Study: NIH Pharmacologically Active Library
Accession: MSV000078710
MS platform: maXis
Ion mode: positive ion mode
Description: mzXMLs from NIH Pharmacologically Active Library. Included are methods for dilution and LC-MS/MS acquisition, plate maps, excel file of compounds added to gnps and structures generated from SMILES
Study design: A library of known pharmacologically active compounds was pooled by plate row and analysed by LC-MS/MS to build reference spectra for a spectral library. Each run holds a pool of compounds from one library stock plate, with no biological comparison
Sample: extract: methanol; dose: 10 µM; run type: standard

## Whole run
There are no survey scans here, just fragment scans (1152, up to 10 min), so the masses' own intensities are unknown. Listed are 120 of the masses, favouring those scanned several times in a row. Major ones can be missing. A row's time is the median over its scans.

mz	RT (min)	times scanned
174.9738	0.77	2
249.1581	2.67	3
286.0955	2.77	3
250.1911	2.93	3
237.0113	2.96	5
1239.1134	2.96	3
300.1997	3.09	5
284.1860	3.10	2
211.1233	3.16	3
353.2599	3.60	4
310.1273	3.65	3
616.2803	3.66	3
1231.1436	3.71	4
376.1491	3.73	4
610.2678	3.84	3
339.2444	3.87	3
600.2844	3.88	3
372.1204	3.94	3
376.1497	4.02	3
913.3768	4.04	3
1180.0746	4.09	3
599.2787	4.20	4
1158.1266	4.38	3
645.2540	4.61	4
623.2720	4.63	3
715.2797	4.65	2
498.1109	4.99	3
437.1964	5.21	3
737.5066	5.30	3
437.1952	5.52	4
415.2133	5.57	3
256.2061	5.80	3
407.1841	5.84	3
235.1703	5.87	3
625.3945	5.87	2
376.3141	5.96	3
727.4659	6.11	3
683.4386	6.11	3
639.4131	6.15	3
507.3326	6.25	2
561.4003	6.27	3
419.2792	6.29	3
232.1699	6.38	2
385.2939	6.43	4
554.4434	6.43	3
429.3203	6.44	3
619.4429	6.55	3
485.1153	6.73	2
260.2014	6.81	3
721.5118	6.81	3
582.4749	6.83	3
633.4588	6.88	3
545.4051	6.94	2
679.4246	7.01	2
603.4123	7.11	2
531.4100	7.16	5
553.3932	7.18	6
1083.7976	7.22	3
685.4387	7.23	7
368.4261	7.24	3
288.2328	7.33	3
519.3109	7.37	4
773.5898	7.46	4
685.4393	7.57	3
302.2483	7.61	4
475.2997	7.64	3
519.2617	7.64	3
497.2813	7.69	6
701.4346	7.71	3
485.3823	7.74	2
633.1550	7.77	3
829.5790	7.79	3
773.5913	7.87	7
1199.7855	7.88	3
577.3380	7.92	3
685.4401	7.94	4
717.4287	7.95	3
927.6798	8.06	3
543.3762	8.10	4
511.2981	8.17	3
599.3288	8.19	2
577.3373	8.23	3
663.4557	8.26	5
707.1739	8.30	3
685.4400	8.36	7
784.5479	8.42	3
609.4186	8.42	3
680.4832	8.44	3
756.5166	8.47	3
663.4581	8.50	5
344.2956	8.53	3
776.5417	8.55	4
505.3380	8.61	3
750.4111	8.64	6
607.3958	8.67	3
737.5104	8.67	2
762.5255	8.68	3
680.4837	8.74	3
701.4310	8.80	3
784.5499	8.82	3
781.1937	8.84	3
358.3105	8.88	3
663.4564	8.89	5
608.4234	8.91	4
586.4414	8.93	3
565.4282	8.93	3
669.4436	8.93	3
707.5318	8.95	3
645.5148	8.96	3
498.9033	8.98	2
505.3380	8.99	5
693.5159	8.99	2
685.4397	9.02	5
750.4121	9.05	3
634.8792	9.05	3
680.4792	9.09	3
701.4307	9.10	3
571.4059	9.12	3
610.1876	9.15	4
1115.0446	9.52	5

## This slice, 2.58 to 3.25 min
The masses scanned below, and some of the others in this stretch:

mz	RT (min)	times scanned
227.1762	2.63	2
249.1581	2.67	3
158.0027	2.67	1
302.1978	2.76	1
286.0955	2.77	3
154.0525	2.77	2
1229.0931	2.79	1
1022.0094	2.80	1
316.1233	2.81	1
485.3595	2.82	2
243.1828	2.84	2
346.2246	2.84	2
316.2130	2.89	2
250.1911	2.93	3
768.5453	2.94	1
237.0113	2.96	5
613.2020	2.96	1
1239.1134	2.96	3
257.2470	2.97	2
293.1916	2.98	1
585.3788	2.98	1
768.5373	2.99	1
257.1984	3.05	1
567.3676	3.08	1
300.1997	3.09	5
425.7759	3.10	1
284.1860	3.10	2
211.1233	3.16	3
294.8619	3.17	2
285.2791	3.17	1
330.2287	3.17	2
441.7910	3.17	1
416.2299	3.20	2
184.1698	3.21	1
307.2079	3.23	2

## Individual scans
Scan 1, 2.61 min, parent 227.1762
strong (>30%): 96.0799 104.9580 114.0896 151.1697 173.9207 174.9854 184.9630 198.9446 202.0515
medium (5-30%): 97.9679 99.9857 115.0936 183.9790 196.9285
Composition C12H23N2O2+; not identified further. A better scan would help confirm this. Some main peaks are unassigned, so the spectrum may be mixed.

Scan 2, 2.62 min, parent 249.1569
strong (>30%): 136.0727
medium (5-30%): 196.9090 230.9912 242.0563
Composition C12H22N2NaO2+; not identified further. A better scan would help confirm this.
Peak assignments:
  136.0727 C6H11NNaO+ loss of C6H11NO

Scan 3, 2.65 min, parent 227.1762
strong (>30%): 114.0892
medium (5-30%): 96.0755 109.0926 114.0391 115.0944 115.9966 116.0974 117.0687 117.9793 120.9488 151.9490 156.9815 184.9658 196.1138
Composition C12H23N2O2+; not identified further. A better scan would help confirm this. Some main peaks are unassigned, so the spectrum may be mixed.

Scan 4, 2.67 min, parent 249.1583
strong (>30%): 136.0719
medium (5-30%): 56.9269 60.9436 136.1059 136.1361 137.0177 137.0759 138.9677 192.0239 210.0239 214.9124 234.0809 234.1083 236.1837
Composition C12H22N2NaO2+; not identified further. A better scan would help confirm this. Some main peaks are unassigned, so the spectrum may be mixed.

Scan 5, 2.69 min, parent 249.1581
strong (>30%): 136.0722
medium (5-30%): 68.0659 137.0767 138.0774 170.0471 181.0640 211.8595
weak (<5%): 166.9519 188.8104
Composition C12H22N2NaO2+; not identified further. A better scan would help confirm this.
Peak assignments:
  136.0722 C6H11NNaO+ loss of C6H11NO

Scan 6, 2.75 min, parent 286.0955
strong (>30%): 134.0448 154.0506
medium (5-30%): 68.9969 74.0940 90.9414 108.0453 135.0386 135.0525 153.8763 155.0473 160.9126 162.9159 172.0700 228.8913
Tentatively Fludarabine, Nc1nc(F)nc2c1ncn2C1OC(CO)C(O)C1O (C10H12FN5O4, [M+H]+). Likely class: Purine nucleosides.
Peak assignments:
  172.0700 C6H10N3O3+ loss of C4H3FN2O
  135.0386 C3H7N2O4+ loss of C7H6FN3
Structure candidates for C10H12FN5O4 [M+H]+, most likely first:
  Fludarabine, Nc1nc(F)nc2c1ncn2C1OC(CO)C(O)C1O 65%
  Nc1nc(F)nc2c1ncn2C1(CO)OCC(O)C1O 6%
  OCC1OC(Nc2nc(F)nc3nc[nH]c23)C(O)C1O 6%
  none of these 23%

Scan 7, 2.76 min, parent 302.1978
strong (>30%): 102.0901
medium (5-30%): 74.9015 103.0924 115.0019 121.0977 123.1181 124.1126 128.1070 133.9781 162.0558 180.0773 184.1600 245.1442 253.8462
Likely formula C15H27NO5 ([M+H]+, ion C15H28NO5+). A better scan would help confirm this.
Peak assignments:
  162.0558 C9H8NO2+
  128.1070 C7H14NO+ loss of C8H14O4
  124.1126 C8H14N+ loss of C7H14O5
  123.1181 C9H15+ loss of C6H13NO5
  115.0019 C4H3O4+ loss of C11H25NO
  102.0901 C5H12NO+
Structure candidates for C15H27NO5 [M+H]+, most likely first:
  CC1(C)CC(OC(=O)CCC(=O)O)CC(C)(C)N1CCO 39%
  CCON1C(C)(C)CC(OC(=O)CCC(=O)O)CC1(C)C 8%
  CC(O)N1C(C)(C)CC(OC(=O)CCC(=O)O)CC1(C)C 4%
  none of these 49%

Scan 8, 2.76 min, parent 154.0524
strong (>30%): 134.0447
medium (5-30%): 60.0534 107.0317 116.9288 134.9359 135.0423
Tentatively 2-Fluoroadenine, Nc1nc(F)nc2nc[nH]c12 (C5H4FN5, [M+H]+).
Peak assignments:
  134.0447 C5H4N5+ loss of HF
Structure candidates for C5H4FN5 [M+H]+, most likely first:
  2-Fluoroadenine, Nc1nc(F)nc2nc[nH]c12 64%
  none of these 36%

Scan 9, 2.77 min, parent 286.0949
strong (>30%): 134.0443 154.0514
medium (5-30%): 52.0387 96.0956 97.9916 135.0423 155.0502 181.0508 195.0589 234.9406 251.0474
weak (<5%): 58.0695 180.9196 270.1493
Tentatively Fludarabine, Nc1nc(F)nc2c1ncn2C1OC(CO)C(O)C1O (C10H12FN5O4, [M+H]+). Likely class: Purine nucleosides.
Peak assignments:
  154.0514 C5H5FN5+ loss of C5H8O4
Structure candidates for C10H12FN5O4 [M+H]+, most likely first:
  Fludarabine, Nc1nc(F)nc2c1ncn2C1OC(CO)C(O)C1O 66%
  Nc1nc(F)nc2c1ncn2C1(CO)OCC(O)C1O 6%
  OCC1OC(Nc2nc(F)nc3nc[nH]c23)C(O)C1O 6%
  none of these 22%

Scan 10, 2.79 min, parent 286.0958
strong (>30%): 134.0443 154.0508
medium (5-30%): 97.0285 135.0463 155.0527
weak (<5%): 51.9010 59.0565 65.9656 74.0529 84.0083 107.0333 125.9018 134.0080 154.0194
Tentatively Fludarabine, Nc1nc(F)nc2c1ncn2C1OC(CO)C(O)C1O (C10H12FN5O4, [M+H]+).
Structure candidates for C10H12FN5O4 [M+H]+, most likely first:
  Fludarabine, Nc1nc(F)nc2c1ncn2C1OC(CO)C(O)C1O 68%
  Nc1nc(F)nc2c1ncn2C1(CO)OCC(O)C1O 6%
  OCC1OC(Nc2nc(F)nc3nc[nH]c23)C(O)C1O 6%
  none of these 20%

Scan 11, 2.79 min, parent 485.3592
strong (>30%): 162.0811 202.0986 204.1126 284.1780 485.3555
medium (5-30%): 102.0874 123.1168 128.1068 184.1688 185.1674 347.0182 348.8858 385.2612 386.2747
Composition C26H49N2O6+; not identified further. A better scan would help confirm this.

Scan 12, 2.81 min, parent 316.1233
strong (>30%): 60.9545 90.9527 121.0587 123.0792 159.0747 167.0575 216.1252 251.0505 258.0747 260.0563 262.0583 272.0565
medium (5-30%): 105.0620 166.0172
Likely Bumetrizole, Cc1cc(-n2nc3ccc(Cl)cc3n2)c(O)c(C(C)(C)C)c1 (C17H18ClN3O, [M+H]+). Some main peaks are unassigned, so the spectrum may be mixed.

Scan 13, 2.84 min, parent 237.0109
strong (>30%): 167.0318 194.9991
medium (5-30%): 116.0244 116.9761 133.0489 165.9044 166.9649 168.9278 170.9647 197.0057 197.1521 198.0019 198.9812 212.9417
Tentatively Methazolamide, CC(=O)N=c1sc(S(N)(=O)=O)nn1C (C5H8N4O3S2, [M+H]+).

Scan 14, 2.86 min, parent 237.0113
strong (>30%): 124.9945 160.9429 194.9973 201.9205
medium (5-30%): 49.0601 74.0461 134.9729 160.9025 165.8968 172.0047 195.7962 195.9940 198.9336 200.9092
Composition C5H9N4O3S2+; not identified further. Some main peaks are unassigned, so the spectrum may be mixed.

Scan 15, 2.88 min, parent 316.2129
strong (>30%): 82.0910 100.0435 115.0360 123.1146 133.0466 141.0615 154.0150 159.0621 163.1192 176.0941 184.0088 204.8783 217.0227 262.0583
Ion formula probably C16H30NO5+. A better scan would help confirm this. Some main peaks are unassigned, so the spectrum may be mixed.

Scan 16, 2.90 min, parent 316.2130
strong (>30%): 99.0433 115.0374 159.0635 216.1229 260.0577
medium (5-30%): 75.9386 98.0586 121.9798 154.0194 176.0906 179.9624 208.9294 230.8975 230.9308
Ion formula probably C16H30NO5+.

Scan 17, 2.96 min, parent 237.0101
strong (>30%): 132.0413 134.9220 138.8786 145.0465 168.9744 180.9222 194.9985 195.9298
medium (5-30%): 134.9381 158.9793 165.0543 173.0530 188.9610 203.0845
Likely Methazolamide, CC(=O)N=c1sc(S(N)(=O)=O)nn1C (C5H8N4O3S2, [M+H]+). Some main peaks are unassigned, so the spectrum may be mixed.

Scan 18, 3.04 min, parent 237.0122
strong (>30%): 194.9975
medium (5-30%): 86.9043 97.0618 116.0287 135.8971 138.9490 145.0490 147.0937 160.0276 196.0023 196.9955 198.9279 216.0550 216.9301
Composition C5H9N4O3S2+; not identified further. Some main peaks are unassigned, so the spectrum may be mixed.

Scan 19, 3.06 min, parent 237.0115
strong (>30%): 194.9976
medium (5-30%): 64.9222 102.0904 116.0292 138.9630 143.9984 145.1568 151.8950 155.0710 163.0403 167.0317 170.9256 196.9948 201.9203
Tentatively Methazolamide, CC(=O)N=c1sc(S(N)(=O)=O)nn1C (C5H8N4O3S2, [M+H]+).
Structure candidates for C5H8N4O3S2 [M+H]+, most likely first:
  Methazolamide, CC(=O)N=c1sc(S(N)(=O)=O)nn1C 62%
  CC(=O)Nc1sc(S([NH-])(=O)=O)n[n+]1C 8%
  none of these 30%

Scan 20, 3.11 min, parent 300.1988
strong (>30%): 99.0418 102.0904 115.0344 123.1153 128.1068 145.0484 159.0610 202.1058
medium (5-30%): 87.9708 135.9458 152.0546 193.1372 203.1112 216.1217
Reads as magnesium adduct ion (MgC12H31NO4Na+).

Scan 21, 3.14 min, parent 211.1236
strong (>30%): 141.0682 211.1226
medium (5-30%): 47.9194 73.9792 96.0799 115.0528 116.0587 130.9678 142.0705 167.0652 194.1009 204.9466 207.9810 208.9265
Likely naphazoline, c1ccc2c(CC3=NCCN3)cccc2c1 (C14H14N2, [M+H]+).
Peak assignments:
  211.1226 C14H15N2+ precursor
  141.0682 C11H9+ (piece *Cc1cccc2ccccc12)
  115.0528 C9H7+ loss of C5H8N2
  96.0799 C6H10N+ loss of C8H5N
Structure candidates for C14H14N2 [M+H]+, most likely first:
  naphazoline, c1ccc2c(CC3=NCCN3)cccc2c1 87%
  none of these 13%

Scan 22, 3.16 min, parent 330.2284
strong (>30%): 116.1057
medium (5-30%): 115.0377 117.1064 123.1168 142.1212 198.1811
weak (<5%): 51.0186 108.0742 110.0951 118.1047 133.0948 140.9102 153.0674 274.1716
Likely formula C17H31NO5 ([M+H]+, ion C17H32NO5+). A better scan would help confirm this.
Peak assignments:
  142.1212 C8H16NO+ loss of C9H16O4
  123.1168 C9H15+
  116.1057 C6H14NO+
  115.0377 C5H7O3+
Structure candidates for C17H31NO5 [M+H]+, most likely first:
  COCCN1C(C)(C)CC(OC(=O)CCCC(=O)O)CC1(C)C (in silico) 7%
  COCCN1C(C)(C)CC(OC(=O)CCC(=O)OC)CC1(C)C (in silico) 5%
  none of these 88%

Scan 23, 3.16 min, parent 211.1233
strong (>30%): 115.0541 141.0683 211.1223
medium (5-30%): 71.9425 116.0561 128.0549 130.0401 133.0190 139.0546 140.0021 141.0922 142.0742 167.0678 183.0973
Tentatively naphazoline, c1ccc2c(CC3=NCCN3)cccc2c1 (C14H14N2, [M+H]+).

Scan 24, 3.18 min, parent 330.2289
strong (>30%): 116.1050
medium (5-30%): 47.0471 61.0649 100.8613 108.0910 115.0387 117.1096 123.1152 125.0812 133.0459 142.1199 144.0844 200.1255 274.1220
Likely formula C17H31NO5 ([M+H]+, ion C17H32NO5+). A better scan would help confirm this.
Peak assignments:
  200.1255 C10H18NO3+ loss of C7H14O2
  123.1152 C9H15+
  116.1050 C6H14NO+
  115.0387 C5H7O3+
  61.0649 C3H9O+

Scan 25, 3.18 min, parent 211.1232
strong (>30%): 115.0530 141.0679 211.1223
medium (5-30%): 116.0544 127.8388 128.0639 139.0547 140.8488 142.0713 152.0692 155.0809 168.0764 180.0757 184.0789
Tentatively naphazoline, c1ccc2c(CC3=NCCN3)cccc2c1 (C14H14N2, [M+H]+).
Peak assignments:
  211.1223 C14H15N2+ precursor
  141.0679 C11H9+ loss of C3H6N2
  139.0547 C11H7+ loss of C3H8N2
  115.0530 C9H7+ loss of C5H8N2
Structure candidates for C14H14N2 [M+H]+, most likely first:
  naphazoline, c1ccc2c(CC3=NCCN3)cccc2c1 62%
  2-(naphthalen-2-ylmethyl)-4,5-dihydro-1H-imidazole, c1ccc2cc(CC3=NCCN3)ccc2c1 5%
  none of these 33%

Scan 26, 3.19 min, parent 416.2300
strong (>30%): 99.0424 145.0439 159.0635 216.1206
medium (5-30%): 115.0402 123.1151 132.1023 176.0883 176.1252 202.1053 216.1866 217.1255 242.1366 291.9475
Likely formula C20H33NO8 ([M+H]+, ion C20H34NO8+). A better scan would help confirm this.
Peak assignments:
  242.1366 C12H20NO4+ loss of C8H14O4
  216.1206 C10H18NO4+
  202.1053 C9H16NO4+
  159.0635 C7H11O4+
  132.1023 C6H14NO2+
  123.1151 C9H15+
  115.0402 C5H7O3+
  99.0424 C5H7O2+
Structure candidates for C20H33NO8 [M+H]+, most likely first:
  COC(=O)CCC(=O)OCCN1C(C)(C)CC(OC(=O)CCC(=O)O)CC1(C)C (in silico) 14%
  none of these 86%

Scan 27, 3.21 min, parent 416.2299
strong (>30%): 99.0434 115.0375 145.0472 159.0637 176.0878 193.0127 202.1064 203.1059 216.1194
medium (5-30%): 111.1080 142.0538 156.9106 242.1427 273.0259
Likely formula C20H33NO8 ([M+H]+, ion C20H34NO8+). A better scan would help confirm this.
Peak assignments:
  203.1059 C13H15O2+
  202.1064 C9H16NO4+
  193.0127 C9H5O5+
  159.0637 C7H11O4+
  145.0472 C6H9O4+
  115.0375 C5H7O3+
  99.0434 C5H7O2+
Structure candidates for C20H33NO8 [M+H]+, most likely first:
  COC(=O)CCC(=O)OCCN1C(C)(C)CC(OC(=O)CCC(=O)O)CC1(C)C (in silico) 14%
  none of these 86%

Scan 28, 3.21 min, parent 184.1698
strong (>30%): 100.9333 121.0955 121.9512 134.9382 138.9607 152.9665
Ion formula probably C11H22NO+. Some main peaks are unassigned, so the spectrum may be mixed.

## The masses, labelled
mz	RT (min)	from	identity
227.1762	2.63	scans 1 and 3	probably C12H23N2O2+ (the spectrum may be mixed)
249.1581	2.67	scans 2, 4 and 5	probably C12H22N2NaO2+
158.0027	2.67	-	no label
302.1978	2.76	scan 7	probably C15H27NO5 [M+H]+
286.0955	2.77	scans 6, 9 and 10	tentatively Fludarabine, C10H12FN5O4 [M+H]+
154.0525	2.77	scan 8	tentatively 2-Fluoroadenine, C5H4FN5 [M+H]+
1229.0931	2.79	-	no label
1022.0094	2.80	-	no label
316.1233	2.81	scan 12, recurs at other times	likely Bumetrizole, C17H18ClN3O [M+H]+ (the spectrum may be mixed), usually a lab contaminant (perhaps background, or a peak's tail)
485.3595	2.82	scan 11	probably C26H49N2O6+
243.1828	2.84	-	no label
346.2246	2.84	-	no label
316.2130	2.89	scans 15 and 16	tentatively C16H30NO5+ (the spectrum may be mixed)
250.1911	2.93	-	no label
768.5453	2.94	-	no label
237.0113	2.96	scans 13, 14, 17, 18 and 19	likely Methazolamide, C5H8N4O3S2 [M+H]+ (the spectrum may be mixed)
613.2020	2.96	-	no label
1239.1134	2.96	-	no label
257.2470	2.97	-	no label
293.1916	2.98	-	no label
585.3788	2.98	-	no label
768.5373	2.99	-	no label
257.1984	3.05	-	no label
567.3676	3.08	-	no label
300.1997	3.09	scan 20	probably a magnesium adduct ion
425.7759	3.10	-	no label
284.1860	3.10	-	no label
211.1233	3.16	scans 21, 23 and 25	likely naphazoline, C14H14N2 [M+H]+
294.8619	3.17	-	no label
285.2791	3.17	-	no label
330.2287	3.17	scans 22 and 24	probably C17H31NO5 [M+H]+
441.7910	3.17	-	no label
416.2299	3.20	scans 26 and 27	probably C20H33NO8 [M+H]+
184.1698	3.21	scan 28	tentatively C11H22NO+ (the spectrum may be mixed)
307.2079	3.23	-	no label